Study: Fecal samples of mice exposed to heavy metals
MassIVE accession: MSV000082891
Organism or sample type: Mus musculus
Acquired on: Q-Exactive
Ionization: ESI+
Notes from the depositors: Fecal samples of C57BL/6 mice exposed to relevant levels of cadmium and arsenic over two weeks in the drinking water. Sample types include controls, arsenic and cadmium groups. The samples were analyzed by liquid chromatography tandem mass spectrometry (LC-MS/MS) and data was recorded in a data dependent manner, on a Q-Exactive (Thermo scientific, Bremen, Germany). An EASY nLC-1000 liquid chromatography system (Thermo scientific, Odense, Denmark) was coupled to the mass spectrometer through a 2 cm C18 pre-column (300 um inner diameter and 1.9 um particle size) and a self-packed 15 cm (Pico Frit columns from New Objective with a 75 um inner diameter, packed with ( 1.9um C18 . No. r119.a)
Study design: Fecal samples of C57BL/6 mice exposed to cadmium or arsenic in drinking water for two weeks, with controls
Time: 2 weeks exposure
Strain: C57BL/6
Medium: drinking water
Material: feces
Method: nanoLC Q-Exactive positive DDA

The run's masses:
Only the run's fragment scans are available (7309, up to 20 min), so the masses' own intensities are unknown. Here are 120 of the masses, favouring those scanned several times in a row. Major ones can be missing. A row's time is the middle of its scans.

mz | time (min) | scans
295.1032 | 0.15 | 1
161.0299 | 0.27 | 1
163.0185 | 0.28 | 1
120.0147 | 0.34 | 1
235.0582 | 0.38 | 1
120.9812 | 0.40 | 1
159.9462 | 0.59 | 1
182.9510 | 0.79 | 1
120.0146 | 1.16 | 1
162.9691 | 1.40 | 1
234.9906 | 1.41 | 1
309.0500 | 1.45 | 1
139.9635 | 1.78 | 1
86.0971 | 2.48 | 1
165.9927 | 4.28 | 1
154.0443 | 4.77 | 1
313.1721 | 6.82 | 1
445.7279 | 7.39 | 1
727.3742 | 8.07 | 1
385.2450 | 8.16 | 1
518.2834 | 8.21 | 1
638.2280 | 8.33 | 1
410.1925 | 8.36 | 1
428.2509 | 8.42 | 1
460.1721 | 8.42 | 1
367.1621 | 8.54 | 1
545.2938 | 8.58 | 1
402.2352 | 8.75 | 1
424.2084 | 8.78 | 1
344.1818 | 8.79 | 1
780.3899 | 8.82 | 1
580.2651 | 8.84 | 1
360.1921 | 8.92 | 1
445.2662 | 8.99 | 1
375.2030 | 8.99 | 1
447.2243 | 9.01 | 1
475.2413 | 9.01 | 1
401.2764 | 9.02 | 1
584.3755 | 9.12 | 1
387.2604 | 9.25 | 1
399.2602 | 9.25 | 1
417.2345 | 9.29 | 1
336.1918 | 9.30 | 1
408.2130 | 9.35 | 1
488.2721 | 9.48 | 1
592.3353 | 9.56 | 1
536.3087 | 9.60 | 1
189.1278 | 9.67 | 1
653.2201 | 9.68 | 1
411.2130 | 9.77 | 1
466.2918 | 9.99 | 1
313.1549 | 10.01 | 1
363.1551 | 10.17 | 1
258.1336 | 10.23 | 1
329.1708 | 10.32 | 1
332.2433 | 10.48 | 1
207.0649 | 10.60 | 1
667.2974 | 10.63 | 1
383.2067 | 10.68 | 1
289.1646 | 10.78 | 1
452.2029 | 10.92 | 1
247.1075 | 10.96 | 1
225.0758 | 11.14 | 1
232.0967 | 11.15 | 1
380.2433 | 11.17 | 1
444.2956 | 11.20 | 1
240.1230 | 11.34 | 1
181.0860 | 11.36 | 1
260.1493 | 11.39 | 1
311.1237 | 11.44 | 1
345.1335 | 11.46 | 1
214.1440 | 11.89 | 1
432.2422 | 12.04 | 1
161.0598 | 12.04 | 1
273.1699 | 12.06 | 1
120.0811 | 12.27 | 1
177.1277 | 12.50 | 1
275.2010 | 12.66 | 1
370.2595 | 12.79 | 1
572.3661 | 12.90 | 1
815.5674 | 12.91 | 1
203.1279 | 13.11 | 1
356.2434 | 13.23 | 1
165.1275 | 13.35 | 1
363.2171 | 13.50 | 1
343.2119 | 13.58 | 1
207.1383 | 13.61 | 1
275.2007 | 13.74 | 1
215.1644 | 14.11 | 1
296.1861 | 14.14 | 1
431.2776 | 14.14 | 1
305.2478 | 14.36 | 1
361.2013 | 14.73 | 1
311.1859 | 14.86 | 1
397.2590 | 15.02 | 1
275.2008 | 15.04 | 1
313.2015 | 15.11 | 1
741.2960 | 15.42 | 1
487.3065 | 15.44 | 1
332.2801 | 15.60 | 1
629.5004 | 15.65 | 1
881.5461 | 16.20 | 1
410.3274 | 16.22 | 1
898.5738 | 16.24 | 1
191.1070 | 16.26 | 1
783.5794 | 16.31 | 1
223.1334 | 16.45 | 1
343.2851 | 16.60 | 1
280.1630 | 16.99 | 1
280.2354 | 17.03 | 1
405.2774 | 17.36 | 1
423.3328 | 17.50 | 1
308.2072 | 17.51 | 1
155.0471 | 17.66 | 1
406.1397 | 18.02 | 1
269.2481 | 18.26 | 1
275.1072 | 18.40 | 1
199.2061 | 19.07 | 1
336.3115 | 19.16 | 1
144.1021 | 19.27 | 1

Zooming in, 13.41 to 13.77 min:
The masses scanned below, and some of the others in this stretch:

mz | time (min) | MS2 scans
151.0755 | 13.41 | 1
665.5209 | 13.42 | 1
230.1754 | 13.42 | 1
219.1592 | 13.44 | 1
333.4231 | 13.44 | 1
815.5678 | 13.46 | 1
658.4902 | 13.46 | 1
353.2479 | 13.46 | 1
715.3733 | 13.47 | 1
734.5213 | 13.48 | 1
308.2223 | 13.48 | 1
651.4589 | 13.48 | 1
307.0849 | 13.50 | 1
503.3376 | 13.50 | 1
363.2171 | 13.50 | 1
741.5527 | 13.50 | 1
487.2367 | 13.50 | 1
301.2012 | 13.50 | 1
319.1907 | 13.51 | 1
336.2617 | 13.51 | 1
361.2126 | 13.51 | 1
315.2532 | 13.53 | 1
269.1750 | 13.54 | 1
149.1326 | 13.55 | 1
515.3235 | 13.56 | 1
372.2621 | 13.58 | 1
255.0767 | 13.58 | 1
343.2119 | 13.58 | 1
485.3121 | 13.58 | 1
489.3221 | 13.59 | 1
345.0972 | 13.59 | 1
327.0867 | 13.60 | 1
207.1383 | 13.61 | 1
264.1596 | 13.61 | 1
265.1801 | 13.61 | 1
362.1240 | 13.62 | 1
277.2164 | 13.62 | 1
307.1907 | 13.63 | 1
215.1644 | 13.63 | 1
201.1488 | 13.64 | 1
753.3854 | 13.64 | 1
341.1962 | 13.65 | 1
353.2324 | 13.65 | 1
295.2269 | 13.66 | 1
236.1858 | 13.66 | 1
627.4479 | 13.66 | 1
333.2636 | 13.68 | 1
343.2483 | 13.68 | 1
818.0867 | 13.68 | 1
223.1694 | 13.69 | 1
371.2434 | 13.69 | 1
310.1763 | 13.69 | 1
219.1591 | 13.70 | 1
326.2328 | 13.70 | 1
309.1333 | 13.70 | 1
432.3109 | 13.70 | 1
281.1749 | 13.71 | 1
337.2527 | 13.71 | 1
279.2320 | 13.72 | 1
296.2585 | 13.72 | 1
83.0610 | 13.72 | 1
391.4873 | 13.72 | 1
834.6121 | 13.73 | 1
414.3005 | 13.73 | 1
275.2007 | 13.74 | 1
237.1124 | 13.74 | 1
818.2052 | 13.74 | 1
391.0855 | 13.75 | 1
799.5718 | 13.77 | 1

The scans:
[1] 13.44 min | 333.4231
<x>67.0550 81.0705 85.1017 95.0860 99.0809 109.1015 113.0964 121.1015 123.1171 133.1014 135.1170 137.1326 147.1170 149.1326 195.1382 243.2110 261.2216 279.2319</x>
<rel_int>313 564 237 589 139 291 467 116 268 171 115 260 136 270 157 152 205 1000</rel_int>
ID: By mass alone: 133.1014 C10H13+, 123.1171 C9H15+, 121.1015 C9H13+, 109.1015 C8H13+, 99.0809 C6H11O+, 95.0860 C7H11+, 85.1017 C6H13+, 81.0705 C6H9+, 67.0550 C5H7+.

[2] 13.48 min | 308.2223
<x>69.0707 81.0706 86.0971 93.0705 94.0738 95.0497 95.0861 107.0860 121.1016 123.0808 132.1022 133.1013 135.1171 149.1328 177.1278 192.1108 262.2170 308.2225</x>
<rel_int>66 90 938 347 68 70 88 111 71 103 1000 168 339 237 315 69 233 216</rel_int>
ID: The ion is C18H30NO3+.
Peaks:
- m/z 308.2225 C18H30NO3+ precursor
- m/z 262.2170 C17H28NO+ (CH2O2 lost)
- m/z 177.1278 C12H17O+ (C6H13NO2 lost)
- m/z 149.1328 C11H17+ (C7H13NO3 lost)
- m/z 135.1171 C10H15+ (C8H15NO3 lost)
- m/z 133.1013 C10H13+ (C8H17NO3 lost)
- m/z 132.1022 C6H14NO2+ (C12H16O lost)
- m/z 123.0808 C8H11O+ (C10H19NO2 lost)
- m/z 121.1016 C9H13+ (C9H17NO3 lost)
- m/z 107.0860 C8H11+
- m/z 95.0861 C7H11+
- m/z 95.0497 C6H7O+
- m/z 93.0705 C7H9+
- m/z 86.0971 C5H12N+
- m/z 81.0706 C6H9+
- m/z 69.0707 C5H9+

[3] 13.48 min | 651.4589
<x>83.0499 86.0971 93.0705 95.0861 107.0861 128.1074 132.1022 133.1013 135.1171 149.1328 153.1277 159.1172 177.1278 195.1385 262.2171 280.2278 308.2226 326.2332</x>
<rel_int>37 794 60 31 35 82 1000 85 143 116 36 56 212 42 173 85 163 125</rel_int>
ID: The ion is C36H63N2O8+. Class: Carboxylic acids and derivatives.
Peaks:
- m/z 326.2332 C18H32NO4+
- m/z 308.2226 C18H30NO3+
- m/z 280.2278 C17H30NO2+
- m/z 262.2171 C17H28NO+
- m/z 195.1385 C12H19O2+
- m/z 177.1278 C12H17O+
- m/z 159.1172 C12H15+
- m/z 149.1328 C11H17+
- m/z 135.1171 C10H15+
- m/z 133.1013 C10H13+
- m/z 132.1022 C6H14NO2+
- m/z 128.1074 C7H14NO+
- m/z 93.0705 C7H9+
- m/z 86.0971 C5H12N+

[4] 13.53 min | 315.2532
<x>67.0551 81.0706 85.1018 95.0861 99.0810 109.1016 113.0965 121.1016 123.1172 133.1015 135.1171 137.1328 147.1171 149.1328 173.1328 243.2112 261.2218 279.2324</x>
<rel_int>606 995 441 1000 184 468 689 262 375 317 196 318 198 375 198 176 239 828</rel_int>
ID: Ion C18H35O4+, likely [M+H]+ of C18H34O4; structure open.
Peaks:
- m/z 279.2324 C18H31O2+ (2 H2O lost)
- m/z 261.2218 C18H29O+ (3 H2O lost)
- m/z 243.2112 C18H27+
- m/z 173.1328 C13H17+
- m/z 149.1328 C11H17+
- m/z 147.1171 C11H15+
- m/z 137.1328 C10H17+ (C8H18O4 lost)
- m/z 135.1171 C10H15+
- m/z 133.1015 C10H13+
- m/z 123.1172 C9H15+ (C9H20O4 lost)
- m/z 121.1016 C9H13+
- m/z 113.0965 C7H13O+
- m/z 109.1016 C8H13+
- m/z 99.0810 C6H11O+
- m/z 95.0861 C7H11+
- m/z 85.1018 C6H13+
- m/z 81.0706 C6H9+
- m/z 67.0551 C5H7+

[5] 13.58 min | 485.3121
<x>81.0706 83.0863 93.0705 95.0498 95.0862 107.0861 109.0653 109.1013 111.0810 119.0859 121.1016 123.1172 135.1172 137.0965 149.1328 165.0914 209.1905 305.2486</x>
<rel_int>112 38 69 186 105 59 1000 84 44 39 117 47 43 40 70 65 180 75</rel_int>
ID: Ion formula probably C26H45O8+.
Peaks:
- m/z 305.2486 C20H33O2+ (C6H12O6 lost)
- m/z 209.1905 C14H25O+
- m/z 165.0914 C10H13O2+
- m/z 149.1328 C11H17+
- m/z 137.0965 C9H13O+
- m/z 135.1172 C10H15+
- m/z 123.1172 C9H15+
- m/z 121.1016 C9H13+
- m/z 111.0810 C7H11O+
- m/z 109.1013 C8H13+
- m/z 109.0653 C7H9O+
- m/z 107.0861 C8H11+
- m/z 95.0862 C7H11+
- m/z 95.0498 C6H7O+
- m/z 93.0705 C7H9+
- m/z 81.0706 C6H9+

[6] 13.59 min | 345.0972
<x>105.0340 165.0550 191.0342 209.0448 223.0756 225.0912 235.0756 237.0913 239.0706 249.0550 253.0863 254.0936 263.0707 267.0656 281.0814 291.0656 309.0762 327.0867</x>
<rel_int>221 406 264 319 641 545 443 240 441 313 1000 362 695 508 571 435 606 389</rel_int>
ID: Ion C18H17O7+, likely [M+H]+ of C18H16O7; structure open.
Peaks:
- m/z 327.0867 C18H15O6+ (H2O lost)
- m/z 309.0762 C18H13O5+ (2 H2O lost)
- m/z 291.0656 C18H11O4+ (3 H2O lost)
- m/z 281.0814 C17H13O4+ (CH2O2 + H2O lost)
- m/z 267.0656 C16H11O4+ (C2H6O3 lost)
- m/z 263.0707 C17H11O3+
- m/z 253.0863 C16H13O3+ (C2H4O4 lost)
- m/z 249.0550 C16H9O3+
- m/z 239.0706 C15H11O3+ (C3H6O4 lost)
- m/z 237.0913 C16H13O2+ (C2H4O5 lost)
- m/z 235.0756 C16H11O2+ (C2H6O5 lost)
- m/z 225.0912 C15H13O2+ (C3H4O5 lost)
- m/z 223.0756 C15H11O2+ (C3H6O5 lost)
- m/z 209.0448 C10H9O5+ (C8H8O2 lost)
- m/z 191.0342 C10H7O4+ (C8H10O3 lost)
- m/z 165.0550 C9H9O3+ (C9H8O4 lost)
- m/z 105.0340 C7H5O+

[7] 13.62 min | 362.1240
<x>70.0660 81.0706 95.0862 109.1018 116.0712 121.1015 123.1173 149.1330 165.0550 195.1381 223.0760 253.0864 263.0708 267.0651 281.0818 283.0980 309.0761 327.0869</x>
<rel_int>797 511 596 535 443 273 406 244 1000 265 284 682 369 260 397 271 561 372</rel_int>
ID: Comes out with scan 6, and the two masses fit one molecule, C18H16O7, as [M+H]+ there and [M+NH4]+ here. So this ion is probably C18H20NO7+.
Peaks:
- m/z 327.0869 C18H15O6+ (H2O + NH3 lost)
- m/z 309.0761 C18H13O5+ (2 H2O + NH3 lost)
- m/z 283.0980 C17H15O4+ (CH5NO3 lost)
- m/z 281.0818 C17H13O4+
- m/z 267.0651 C16H11O4+
- m/z 263.0708 C17H11O3+
- m/z 253.0864 C16H13O3+ (C2H7NO4 lost)
- m/z 223.0760 C15H11O2+ (C3H9NO5 lost)
- m/z 165.0550 C9H9O3+ (C9H11NO4 lost)
- m/z 123.1173 C9H15+
- m/z 121.1015 C9H13+
- m/z 109.1018 C8H13+
- m/z 95.0862 C7H11+
- m/z 81.0706 C6H9+

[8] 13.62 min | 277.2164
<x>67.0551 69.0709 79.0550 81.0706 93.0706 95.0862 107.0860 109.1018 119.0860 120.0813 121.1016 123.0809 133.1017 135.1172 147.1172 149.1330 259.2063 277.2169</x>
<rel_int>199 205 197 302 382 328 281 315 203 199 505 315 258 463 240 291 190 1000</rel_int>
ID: Precursor ion composition C18H29O2+; no structure assigned.
Peaks:
- m/z 277.2169 C18H29O2+ precursor
- m/z 259.2063 C18H27O+ (H2O lost)
- m/z 149.1330 C11H17+ (C7H12O2 lost)
- m/z 147.1172 C11H15+ (C7H14O2 lost)
- m/z 135.1172 C10H15+ (C8H14O2 lost)
- m/z 133.1017 C10H13+ (C8H16O2 lost)
- m/z 123.0809 C8H11O+ (C10H18O lost)
- m/z 121.1016 C9H13+ (C9H16O2 lost)
- m/z 119.0860 C9H11+ (C9H18O2 lost)
- m/z 109.1018 C8H13+ (C10H16O2 lost)
- m/z 107.0860 C8H11+ (C10H18O2 lost)
- m/z 95.0862 C7H11+ (C11H18O2 lost)
- m/z 93.0706 C7H9+ (C11H20O2 lost)
- m/z 81.0706 C6H9+ (C12H20O2 lost)
- m/z 79.0550 C6H7+ (C12H22O2 lost)
- m/z 69.0709 C5H9+
- m/z 67.0551 C5H7+

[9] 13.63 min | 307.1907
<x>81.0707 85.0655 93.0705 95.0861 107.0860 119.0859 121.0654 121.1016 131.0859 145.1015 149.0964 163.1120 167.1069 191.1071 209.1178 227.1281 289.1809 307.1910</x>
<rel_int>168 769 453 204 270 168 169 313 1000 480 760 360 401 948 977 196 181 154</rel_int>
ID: The ion is C18H27O4+.
Peaks:
- m/z 307.1910 C18H27O4+ precursor
- m/z 289.1809 C18H25O3+ (H2O lost)
- m/z 227.1281 C12H19O4+ (C6H8 lost)
- m/z 209.1178 C12H17O3+ (C6H10O lost)
- m/z 191.1071 C12H15O2+ (C6H12O2 lost)
- m/z 167.1069 C10H15O2+ (C8H12O2 lost)
- m/z 163.1120 C11H15O+ (C7H12O3 lost)
- m/z 149.0964 C10H13O+ (C8H14O3 lost)
- m/z 145.1015 C11H13+ (C7H14O4 lost)
- m/z 131.0859 C10H11+ (C8H16O4 lost)
- m/z 121.1016 C9H13+ (C9H14O4 lost)
- m/z 121.0654 C8H9O+ (C10H18O3 lost)
- m/z 119.0859 C9H11+ (C9H16O4 lost)
- m/z 107.0860 C8H11+
- m/z 95.0861 C7H11+
- m/z 93.0705 C7H9+
- m/z 85.0655 C5H9O+
- m/z 81.0707 C6H9+

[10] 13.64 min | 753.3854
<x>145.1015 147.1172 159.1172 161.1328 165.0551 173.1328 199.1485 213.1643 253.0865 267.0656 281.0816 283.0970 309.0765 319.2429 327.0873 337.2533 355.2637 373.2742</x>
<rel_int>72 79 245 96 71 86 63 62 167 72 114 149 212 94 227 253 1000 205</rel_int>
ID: Formula candidates: C42H57O12+ 0.71. The first would be C42H56O12 as [M+H]+. Assuming C42H57O12+: peaks explained: 373.2742 C24H37O3+, 355.2637 C24H35O2+, 337.2533 C24H33O+, 327.0873 C18H15O6+, 319.2429 C24H31+, 309.0765 C18H13O5+, 283.0970 C17H15O4+, 281.0816 C17H13O4+, 267.0656 C16H11O4+, 253.0865 C16H13O3+, 213.1643 C16H21+, 199.1485 C15H19+, 173.1328 C13H17+, 165.0551 C9H9O3+, 161.1328 C12H17+, 159.1172 C12H15+, 147.1172 C11H15+, 145.1015 C11H13+.

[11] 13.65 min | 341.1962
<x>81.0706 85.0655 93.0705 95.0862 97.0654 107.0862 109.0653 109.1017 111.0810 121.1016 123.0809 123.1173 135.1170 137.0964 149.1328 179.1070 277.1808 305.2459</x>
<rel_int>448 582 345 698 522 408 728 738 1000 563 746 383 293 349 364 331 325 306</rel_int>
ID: The ion is C18H29O6+.
Peaks:
- m/z 277.1808 C17H25O3+ (CH2O2 + H2O lost)
- m/z 179.1070 C11H15O2+ (C7H14O4 lost)
- m/z 149.1328 C11H17+ (C7H12O6 lost)
- m/z 137.0964 C9H13O+
- m/z 135.1170 C10H15+
- m/z 123.1173 C9H15+
- m/z 123.0809 C8H11O+
- m/z 121.1016 C9H13+
- m/z 111.0810 C7H11O+
- m/z 109.1017 C8H13+
- m/z 109.0653 C7H9O+
- m/z 107.0862 C8H11+
- m/z 97.0654 C6H9O+
- m/z 95.0862 C7H11+
- m/z 93.0705 C7H9+
- m/z 85.0655 C5H9O+
- m/z 81.0706 C6H9+

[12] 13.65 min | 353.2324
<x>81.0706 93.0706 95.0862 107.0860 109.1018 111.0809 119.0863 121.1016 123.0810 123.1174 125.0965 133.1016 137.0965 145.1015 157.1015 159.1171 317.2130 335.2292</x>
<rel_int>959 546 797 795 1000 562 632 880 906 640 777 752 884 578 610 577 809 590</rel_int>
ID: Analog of Sterebin A (CC(=O)C=CC1C(C)(O)C(O)C(O)C2C(C)(C)CCCC21C); mass difference +42.0106, +C2H2O. 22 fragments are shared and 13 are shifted. So [M+H]+ of C20H32O5. Treat the relationship as a lead only.
Peaks:
- m/z 159.1171 C12H15+ (C8H18O5 lost)
- m/z 157.1015 C12H13+
- m/z 145.1015 C11H13+
- m/z 137.0965 C9H13O+
- m/z 133.1016 C10H13+
- m/z 125.0965 C8H13O+
- m/z 123.1174 C9H15+
- m/z 123.0810 C8H11O+
- m/z 121.1016 C9H13+
- m/z 119.0863 C9H11+
- m/z 111.0809 C7H11O+
- m/z 109.1018 C8H13+
- m/z 107.0860 C8H11+
- m/z 95.0862 C7H11+
- m/z 93.0706 C7H9+
- m/z 81.0706 C6H9+

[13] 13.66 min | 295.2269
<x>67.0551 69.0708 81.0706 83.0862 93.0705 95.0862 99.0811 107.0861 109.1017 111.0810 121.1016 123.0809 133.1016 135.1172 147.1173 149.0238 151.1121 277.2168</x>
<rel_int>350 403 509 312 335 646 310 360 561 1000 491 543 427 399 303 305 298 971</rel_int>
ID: The ion is C18H31O3+.
Peaks:
- m/z 277.2168 C18H29O2+ (H2O lost)
- m/z 151.1121 C10H15O+ (C8H16O2 lost)
- m/z 147.1173 C11H15+ (C7H16O3 lost)
- m/z 135.1172 C10H15+ (C8H16O3 lost)
- m/z 133.1016 C10H13+ (C8H18O3 lost)
- m/z 123.0809 C8H11O+ (C10H20O2 lost)
- m/z 121.1016 C9H13+ (C9H18O3 lost)
- m/z 111.0810 C7H11O+ (C11H20O2 lost)
- m/z 109.1017 C8H13+ (C10H18O3 lost)
- m/z 107.0861 C8H11+ (C10H20O3 lost)
- m/z 99.0811 C6H11O+ (C12H20O2 lost)
- m/z 95.0862 C7H11+
- m/z 93.0705 C7H9+
- m/z 83.0862 C6H11+
- m/z 81.0706 C6H9+
- m/z 69.0708 C5H9+
- m/z 67.0551 C5H7+

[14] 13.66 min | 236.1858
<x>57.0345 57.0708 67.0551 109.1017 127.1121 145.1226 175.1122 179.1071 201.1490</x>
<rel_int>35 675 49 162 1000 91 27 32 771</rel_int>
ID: The ion is C11H26NO4+.
Peaks:
- m/z 201.1490 C11H21O3+ (H2O + NH3 lost)
- m/z 145.1226 C8H17O2+ (C3H9NO2 lost)
- m/z 127.1121 C8H15O+
- m/z 109.1017 C8H13+
- m/z 67.0551 C5H7+
- m/z 57.0708 C4H9+ (C7H17NO4 lost)

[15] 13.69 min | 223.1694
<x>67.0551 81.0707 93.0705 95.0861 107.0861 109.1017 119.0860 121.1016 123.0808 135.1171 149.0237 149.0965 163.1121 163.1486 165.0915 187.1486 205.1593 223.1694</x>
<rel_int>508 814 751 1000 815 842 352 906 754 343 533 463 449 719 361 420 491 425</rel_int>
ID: The ion is C14H23O2+.
Peaks:
- m/z 223.1694 C14H23O2+ precursor
- m/z 205.1593 C14H21O+ (H2O lost)
- m/z 187.1486 C14H19+ (2 H2O lost)
- m/z 165.0915 C10H13O2+ (C4H10 lost)
- m/z 163.1486 C12H19+ (C2H4O2 lost)
- m/z 163.1121 C11H15O+ (C3H8O lost)
- m/z 149.0965 C10H13O+ (C4H10O lost)
- m/z 135.1171 C10H15+ (C4H8O2 lost)
- m/z 123.0808 C8H11O+ (C6H12O lost)
- m/z 121.1016 C9H13+ (C5H10O2 lost)
- m/z 119.0860 C9H11+ (C5H12O2 lost)
- m/z 109.1017 C8H13+ (C6H10O2 lost)
- m/z 107.0861 C8H11+ (C6H12O2 lost)
- m/z 95.0861 C7H11+ (C7H12O2 lost)
- m/z 93.0705 C7H9+ (C7H14O2 lost)
- m/z 81.0707 C6H9+ (C8H14O2 lost)
- m/z 67.0551 C5H7+ (C9H16O2 lost)

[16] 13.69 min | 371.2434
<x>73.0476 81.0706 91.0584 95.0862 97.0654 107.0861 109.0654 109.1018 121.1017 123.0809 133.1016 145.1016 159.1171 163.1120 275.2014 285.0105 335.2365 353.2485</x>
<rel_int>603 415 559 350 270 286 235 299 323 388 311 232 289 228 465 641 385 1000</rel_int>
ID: The ion is C20H35O6+. Another ion of the same compound would help confirm this.
Peaks:
- m/z 275.2014 C18H27O2+
- m/z 163.1120 C11H15O+
- m/z 159.1171 C12H15+
- m/z 145.1016 C11H13+
- m/z 133.1016 C10H13+
- m/z 123.0809 C8H11O+
- m/z 121.1017 C9H13+
- m/z 109.1018 C8H13+
- m/z 109.0654 C7H9O+
- m/z 107.0861 C8H11+
- m/z 97.0654 C6H9O+
- m/z 95.0862 C7H11+
- m/z 81.0706 C6H9+

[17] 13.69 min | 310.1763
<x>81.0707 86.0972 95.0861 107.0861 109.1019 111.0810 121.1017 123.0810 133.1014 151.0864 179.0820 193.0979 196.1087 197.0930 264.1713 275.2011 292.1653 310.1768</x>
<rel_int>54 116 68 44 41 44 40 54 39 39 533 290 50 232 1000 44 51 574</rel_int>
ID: Ion C15H24N3O4+, likely [M+H]+ of C15H23N3O4; structure open. Class: Carboxylic acids and derivatives.
Peaks:
- m/z 310.1768 C15H24N3O4+ precursor
- m/z 264.1713 C14H22N3O2+ (CH2O2 lost)
- m/z 197.0930 C9H13N2O3+ (C6H11NO lost)
- m/z 196.1087 C9H14N3O2+ (C6H10O2 lost)
- m/z 193.0979 C10H13N2O2+ (C5H11NO2 lost)
- m/z 179.0820 C9H11N2O2+ (C6H13NO2 lost)
- m/z 123.0810 C8H11O+ (C7H13N3O3 lost)
- m/z 111.0810 C7H11O+ (C8H13N3O3 lost)
- m/z 109.1019 C8H13+
- m/z 107.0861 C8H11+
- m/z 95.0861 C7H11+
- m/z 86.0972 C5H12N+
- m/z 81.0707 C6H9+

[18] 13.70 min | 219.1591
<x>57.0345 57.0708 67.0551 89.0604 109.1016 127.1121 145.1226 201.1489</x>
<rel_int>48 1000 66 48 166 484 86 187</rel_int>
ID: MG 8:0, C11H22O4, [M+H]+ (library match). The spectrum gives chain length, not branching or attachment site.
Peaks:
- m/z 201.1489 C11H21O3+ (H2O lost)
- m/z 145.1226 C8H17O2+ (C3H6O2 lost)
- m/z 127.1121 C8H15O+ (C3H8O3 lost)
- m/z 109.1016 C8H13+
- m/z 89.0604 C4H9O2+ (C7H14O2 lost)
- m/z 67.0551 C5H7+
- m/z 57.0708 C4H9+ (C7H14O4 lost)
- m/z 57.0345 C3H5O+ (C8H18O3 lost)

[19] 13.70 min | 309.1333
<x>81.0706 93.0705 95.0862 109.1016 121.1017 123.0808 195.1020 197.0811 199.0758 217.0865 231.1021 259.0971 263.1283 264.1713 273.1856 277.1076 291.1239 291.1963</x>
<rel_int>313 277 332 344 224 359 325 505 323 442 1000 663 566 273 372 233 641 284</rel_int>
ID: Ion C16H21O6+, likely [M+H]+ of C16H20O6; structure open.
Possible structures for C16H20O6 [M+H]+ (probability):
- COC1=C(OC)C(=O)C(CC=C(C)CCC(=O)O)=C(C)C1=O: 0.10
- COC1=C(OC)C(=O)C(CCC2(C)CCC(=O)O2)=C(C)C1=O: 0.07
- COCC12C(=O)C(OC)=CC(=O)C1CC=C(C)C2CC(=O)O: 0.05
- none of these: 0.78
Peaks:
- m/z 291.1239 C16H19O5+ (H2O lost)
- m/z 277.1076 C15H17O5+ (CH4O lost)
- m/z 263.1283 C15H19O4+ (CH2O2 lost)
- m/z 259.0971 C15H15O4+
- m/z 231.1021 C14H15O3+ (C2H6O3 lost)
- m/z 217.0865 C13H13O3+ (C3H8O3 lost)
- m/z 199.0758 C13H11O2+
- m/z 197.0811 C10H13O4+ (C6H8O2 lost)
- m/z 195.1020 C11H15O3+ (C5H6O3 lost)
- m/z 123.0808 C8H11O+ (C8H10O5 lost)
- m/z 121.1017 C9H13+ (C7H8O6 lost)
- m/z 109.1016 C8H13+
- m/z 95.0862 C7H11+
- m/z 93.0705 C7H9+
- m/z 81.0706 C6H9+

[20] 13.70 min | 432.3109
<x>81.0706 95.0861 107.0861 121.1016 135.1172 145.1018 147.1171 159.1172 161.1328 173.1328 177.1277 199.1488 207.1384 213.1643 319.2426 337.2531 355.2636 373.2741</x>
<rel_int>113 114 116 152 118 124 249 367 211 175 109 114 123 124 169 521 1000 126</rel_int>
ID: The ion is C26H42NO4+.
Peaks:
- m/z 373.2741 C24H37O3+ (C2H5NO lost)
- m/z 355.2636 C24H35O2+ (C2H7NO2 lost)
- m/z 337.2531 C24H33O+
- m/z 319.2426 C24H31+
- m/z 213.1643 C16H21+
- m/z 207.1384 C13H19O2+
- m/z 199.1488 C15H19+
- m/z 177.1277 C12H17O+
- m/z 173.1328 C13H17+
- m/z 161.1328 C12H17+
- m/z 159.1172 C12H15+
- m/z 147.1171 C11H15+
- m/z 145.1018 C11H13+
- m/z 135.1172 C10H15+
- m/z 121.1016 C9H13+
- m/z 107.0861 C8H11+
- m/z 95.0861 C7H11+
- m/z 81.0706 C6H9+

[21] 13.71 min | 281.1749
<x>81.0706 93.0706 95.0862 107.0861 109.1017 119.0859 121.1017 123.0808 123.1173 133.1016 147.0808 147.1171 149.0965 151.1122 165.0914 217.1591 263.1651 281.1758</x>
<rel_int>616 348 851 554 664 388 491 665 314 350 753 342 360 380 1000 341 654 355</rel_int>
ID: The ion is C16H25O4+.
Peaks:
- m/z 281.1758 C16H25O4+ precursor
- m/z 263.1651 C16H23O3+ (H2O lost)
- m/z 217.1591 C15H21O+ (CH2O2 + H2O lost)
- m/z 165.0914 C10H13O2+ (C6H12O2 lost)
- m/z 151.1122 C10H15O+ (C6H10O3 lost)
- m/z 149.0965 C10H13O+ (C6H12O3 lost)
- m/z 147.1171 C11H15+ (C5H10O4 lost)
- m/z 147.0808 C10H11O+ (C6H14O3 lost)
- m/z 133.1016 C10H13+ (C6H12O4 lost)
- m/z 123.1173 C9H15+ (C7H10O4 lost)
- m/z 123.0808 C8H11O+ (C8H14O3 lost)
- m/z 121.1017 C9H13+ (C7H12O4 lost)
- m/z 119.0859 C9H11+ (C7H14O4 lost)
- m/z 109.1017 C8H13+ (C8H12O4 lost)
- m/z 107.0861 C8H11+ (C8H14O4 lost)
- m/z 95.0862 C7H11+ (C9H14O4 lost)
- m/z 93.0706 C7H9+ (C9H16O4 lost)
- m/z 81.0706 C6H9+

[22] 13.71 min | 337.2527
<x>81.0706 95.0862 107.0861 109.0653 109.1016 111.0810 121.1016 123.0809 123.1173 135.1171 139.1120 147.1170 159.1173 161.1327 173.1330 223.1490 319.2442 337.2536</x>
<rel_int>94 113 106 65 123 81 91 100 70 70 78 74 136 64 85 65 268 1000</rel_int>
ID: Ion formula probably C24H33O+.
Peaks:
- m/z 337.2536 C24H33O+ precursor
- m/z 319.2442 C24H31+ (H2O lost)
- m/z 223.1490 C17H19+ (C7H14O lost)
- m/z 173.1330 C13H17+ (C11H16O lost)
- m/z 161.1327 C12H17+ (C12H16O lost)
- m/z 159.1173 C12H15+ (C12H18O lost)
- m/z 147.1170 C11H15+ (C13H18O lost)
- m/z 139.1120 C9H15O+ (C15H18 lost)
- m/z 135.1171 C10H15+
- m/z 123.1173 C9H15+
- m/z 123.0809 C8H11O+
- m/z 121.1016 C9H13+
- m/z 111.0810 C7H11O+
- m/z 109.1016 C8H13+
- m/z 109.0653 C7H9O+
- m/z 107.0861 C8H11+
- m/z 95.0862 C7H11+
- m/z 81.0706 C6H9+

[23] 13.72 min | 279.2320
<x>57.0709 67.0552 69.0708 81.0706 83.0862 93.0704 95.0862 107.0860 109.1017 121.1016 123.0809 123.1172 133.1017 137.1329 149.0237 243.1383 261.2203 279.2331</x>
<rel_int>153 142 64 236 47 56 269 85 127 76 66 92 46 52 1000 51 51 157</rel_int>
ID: The ion is C18H31O2+.

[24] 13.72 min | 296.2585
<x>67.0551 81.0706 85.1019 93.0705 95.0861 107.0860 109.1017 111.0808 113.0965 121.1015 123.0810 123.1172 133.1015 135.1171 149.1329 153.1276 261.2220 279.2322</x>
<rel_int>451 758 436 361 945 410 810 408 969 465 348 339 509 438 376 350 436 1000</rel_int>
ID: The ion is C18H34NO2+.
Peaks:
- m/z 279.2322 C18H31O2+ (NH3 lost)
- m/z 261.2220 C18H29O+ (H2O + NH3 lost)
- m/z 153.1276 C10H17O+ (C8H17NO lost)
- m/z 149.1329 C11H17+ (C7H17NO2 lost)
- m/z 135.1171 C10H15+ (C8H19NO2 lost)
- m/z 133.1015 C10H13+
- m/z 123.1172 C9H15+ (C9H19NO2 lost)
- m/z 123.0810 C8H11O+ (C10H23NO lost)
- m/z 121.1015 C9H13+ (C9H21NO2 lost)
- m/z 113.0965 C7H13O+ (C11H21NO lost)
- m/z 111.0808 C7H11O+ (C11H23NO lost)
- m/z 109.1017 C8H13+ (C10H21NO2 lost)
- m/z 107.0860 C8H11+ (C10H23NO2 lost)
- m/z 95.0861 C7H11+
- m/z 93.0705 C7H9+
- m/z 85.1019 C6H13+
- m/z 81.0706 C6H9+
- m/z 67.0551 C5H7+

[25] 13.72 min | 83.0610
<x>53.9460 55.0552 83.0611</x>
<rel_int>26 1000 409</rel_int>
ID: The ion is C4H7N2+. A better scan would help confirm this.

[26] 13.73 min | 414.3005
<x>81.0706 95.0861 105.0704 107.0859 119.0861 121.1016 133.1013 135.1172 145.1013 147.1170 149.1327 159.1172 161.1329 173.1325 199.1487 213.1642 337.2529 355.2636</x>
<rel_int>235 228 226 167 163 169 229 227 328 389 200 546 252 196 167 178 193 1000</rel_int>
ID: The ion is C26H40NO3+. Class: Steroids and steroid derivatives.
Peaks:
- m/z 355.2636 C24H35O2+ (C2H5NO lost)
- m/z 337.2529 C24H33O+ (C2H7NO2 lost)
- m/z 213.1642 C16H21+
- m/z 199.1487 C15H19+
- m/z 173.1325 C13H17+
- m/z 161.1329 C12H17+
- m/z 159.1172 C12H15+
- m/z 149.1327 C11H17+
- m/z 147.1170 C11H15+
- m/z 145.1013 C11H13+
- m/z 135.1172 C10H15+
- m/z 133.1013 C10H13+
- m/z 121.1016 C9H13+
- m/z 119.0861 C9H11+
- m/z 107.0859 C8H11+
- m/z 105.0704 C8H9+
- m/z 95.0861 C7H11+
- m/z 81.0706 C6H9+

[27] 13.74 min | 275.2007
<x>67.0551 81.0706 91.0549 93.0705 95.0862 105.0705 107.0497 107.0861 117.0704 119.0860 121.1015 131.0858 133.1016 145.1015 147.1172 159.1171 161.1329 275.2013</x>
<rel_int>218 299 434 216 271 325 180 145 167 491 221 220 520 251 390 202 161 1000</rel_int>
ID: The ion is C18H27O2+. Possibly formed in the source.
Peaks:
- m/z 275.2013 C18H27O2+ precursor
- m/z 161.1329 C12H17+ (C6H10O2 lost)
- m/z 159.1171 C12H15+ (C6H12O2 lost)
- m/z 147.1172 C11H15+ (C7H12O2 lost)
- m/z 145.1015 C11H13+ (C7H14O2 lost)
- m/z 133.1016 C10H13+ (C8H14O2 lost)
- m/z 131.0858 C10H11+ (C8H16O2 lost)
- m/z 121.1015 C9H13+ (C9H14O2 lost)
- m/z 119.0860 C9H11+ (C9H16O2 lost)
- m/z 117.0704 C9H9+ (C9H18O2 lost)
- m/z 107.0861 C8H11+ (C10H16O2 lost)
- m/z 107.0497 C7H7O+ (C11H20O lost)
- m/z 105.0705 C8H9+ (C10H18O2 lost)
- m/z 95.0862 C7H11+ (C11H16O2 lost)
- m/z 93.0705 C7H9+ (C11H18O2 lost)
- m/z 91.0549 C7H7+ (C11H20O2 lost)
- m/z 81.0706 C6H9+ (C12H18O2 lost)
- m/z 67.0551 C5H7+

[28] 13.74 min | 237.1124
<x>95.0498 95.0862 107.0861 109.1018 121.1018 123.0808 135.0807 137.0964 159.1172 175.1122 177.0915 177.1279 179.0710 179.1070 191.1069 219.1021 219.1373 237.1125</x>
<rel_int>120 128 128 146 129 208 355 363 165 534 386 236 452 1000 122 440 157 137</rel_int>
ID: The ion is C13H17O4+.
Peaks:
- m/z 237.1125 C13H17O4+ precursor
- m/z 219.1021 C13H15O3+ (H2O lost)
- m/z 191.1069 C12H15O2+ (CH2O2 lost)
- m/z 179.1070 C11H15O2+ (C2H2O2 lost)
- m/z 179.0710 C10H11O3+ (C3H6O lost)
- m/z 177.0915 C11H13O2+ (C2H4O2 lost)
- m/z 175.1122 C12H15O+ (CH2O3 lost)
- m/z 159.1172 C12H15+ (CH2O4 lost)
- m/z 137.0964 C9H13O+ (C4H4O3 lost)
- m/z 135.0807 C9H11O+ (C4H6O3 lost)
- m/z 123.0808 C8H11O+ (C5H6O3 lost)
- m/z 121.1018 C9H13+ (C4H4O4 lost)
- m/z 109.1018 C8H13+ (C5H4O4 lost)
- m/z 107.0861 C8H11+ (C5H6O4 lost)
- m/z 95.0862 C7H11+ (C6H6O4 lost)
- m/z 95.0498 C6H7O+ (C7H10O3 lost)

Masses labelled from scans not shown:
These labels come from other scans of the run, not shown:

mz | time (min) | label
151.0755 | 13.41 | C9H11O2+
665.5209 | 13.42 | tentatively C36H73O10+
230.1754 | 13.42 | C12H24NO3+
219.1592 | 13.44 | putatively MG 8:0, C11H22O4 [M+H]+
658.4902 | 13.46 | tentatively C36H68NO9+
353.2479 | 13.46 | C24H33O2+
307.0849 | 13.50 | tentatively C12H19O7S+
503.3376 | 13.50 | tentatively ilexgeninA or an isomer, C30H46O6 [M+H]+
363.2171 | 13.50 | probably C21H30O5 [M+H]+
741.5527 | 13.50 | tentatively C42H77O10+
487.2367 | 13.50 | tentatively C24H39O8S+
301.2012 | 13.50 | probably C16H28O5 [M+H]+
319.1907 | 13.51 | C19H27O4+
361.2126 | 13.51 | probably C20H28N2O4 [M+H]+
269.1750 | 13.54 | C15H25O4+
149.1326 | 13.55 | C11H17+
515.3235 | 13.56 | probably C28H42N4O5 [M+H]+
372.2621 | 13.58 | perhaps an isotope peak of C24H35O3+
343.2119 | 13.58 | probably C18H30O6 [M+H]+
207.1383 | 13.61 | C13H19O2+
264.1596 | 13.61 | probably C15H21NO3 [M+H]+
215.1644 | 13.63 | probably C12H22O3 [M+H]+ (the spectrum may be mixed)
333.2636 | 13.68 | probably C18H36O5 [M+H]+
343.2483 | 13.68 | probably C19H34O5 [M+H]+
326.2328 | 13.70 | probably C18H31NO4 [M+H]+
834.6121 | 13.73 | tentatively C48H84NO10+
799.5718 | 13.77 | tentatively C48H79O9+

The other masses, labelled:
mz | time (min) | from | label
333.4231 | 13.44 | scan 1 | unlabelled
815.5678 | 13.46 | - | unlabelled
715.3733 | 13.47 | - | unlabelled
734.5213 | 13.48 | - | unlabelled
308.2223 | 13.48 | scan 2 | C18H30NO3+
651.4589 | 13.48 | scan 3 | C36H63N2O8+
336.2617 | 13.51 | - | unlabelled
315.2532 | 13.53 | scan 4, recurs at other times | probably C18H34O4 [M+H]+ (perhaps background, or a peak's tail)
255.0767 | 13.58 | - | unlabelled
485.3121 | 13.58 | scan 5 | tentatively C26H45O8+
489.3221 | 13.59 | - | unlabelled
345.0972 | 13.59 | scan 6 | probably C18H16O7 [M+H]+
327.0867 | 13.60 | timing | probably [M+H-H2O]+ of the molecule that gives 345.0972 (C18H16O7)
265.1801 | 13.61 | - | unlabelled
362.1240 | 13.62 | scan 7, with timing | probably [M+NH4]+ of the molecule that gives 345.0972 (C18H16O7)
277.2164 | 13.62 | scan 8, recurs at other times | C18H29O2+ (perhaps background, or a peak's tail)
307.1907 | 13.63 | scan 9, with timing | probably [M+H-2H2O]+ of the molecule that gives 343.2119 (C18H30O6)
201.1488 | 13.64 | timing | probably [M+H-H2O]+ of the molecule that gives 219.1591 (putatively MG 8:0)
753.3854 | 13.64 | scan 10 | unlabelled
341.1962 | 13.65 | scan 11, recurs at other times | C18H29O6+ (perhaps background, or a peak's tail)
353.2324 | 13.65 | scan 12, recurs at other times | probably C20H32O5 [M+H]+ (perhaps background, or a peak's tail)
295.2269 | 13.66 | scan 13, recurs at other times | C18H31O3+ (perhaps background, or a peak's tail)
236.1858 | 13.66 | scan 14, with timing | probably [M+NH4]+ of the molecule that gives 219.1591 (putatively MG 8:0)
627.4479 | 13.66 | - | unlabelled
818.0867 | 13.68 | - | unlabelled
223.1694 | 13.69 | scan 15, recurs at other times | C14H23O2+ (perhaps background, or a peak's tail)
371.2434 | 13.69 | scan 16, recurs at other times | probably C20H35O6+ (perhaps background, or a peak's tail)
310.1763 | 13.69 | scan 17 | probably C15H23N3O4 [M+H]+
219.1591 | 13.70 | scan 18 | putatively MG 8:0, C11H22O4 [M+H]+
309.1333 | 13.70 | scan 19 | probably C16H20O6 [M+H]+
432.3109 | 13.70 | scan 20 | C26H42NO4+
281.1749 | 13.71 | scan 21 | C16H25O4+
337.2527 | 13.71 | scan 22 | tentatively C24H33O+
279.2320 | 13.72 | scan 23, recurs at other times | probably C18H31O2+ (perhaps background, or a peak's tail)
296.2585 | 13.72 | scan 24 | C18H34NO2+
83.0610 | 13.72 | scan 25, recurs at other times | probably C4H7N2+ (perhaps background, or a peak's tail)
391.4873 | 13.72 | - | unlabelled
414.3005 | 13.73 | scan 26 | C26H40NO3+
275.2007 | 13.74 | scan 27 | C18H27O2+
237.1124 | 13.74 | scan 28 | C13H17O4+
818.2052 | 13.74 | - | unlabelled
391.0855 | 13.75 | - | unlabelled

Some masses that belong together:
- At 13.58 min, 2 masses probably come from one molecule, C18H30O6: 343.2119 [M+H]+ and 307.1907 [M+H-2H2O]+.
- At 13.59 min, 3 masses probably come from one molecule, C18H16O7: 345.0972 [M+H]+, 362.1240 [M+NH4]+ and 327.0867 [M+H-H2O]+.
- At 13.70 min, 3 masses probably come from one molecule, putatively MG 8:0 (C11H22O4): 219.1591 [M+H]+, 236.1858 [M+NH4]+ and 201.1488 [M+H-H2O]+.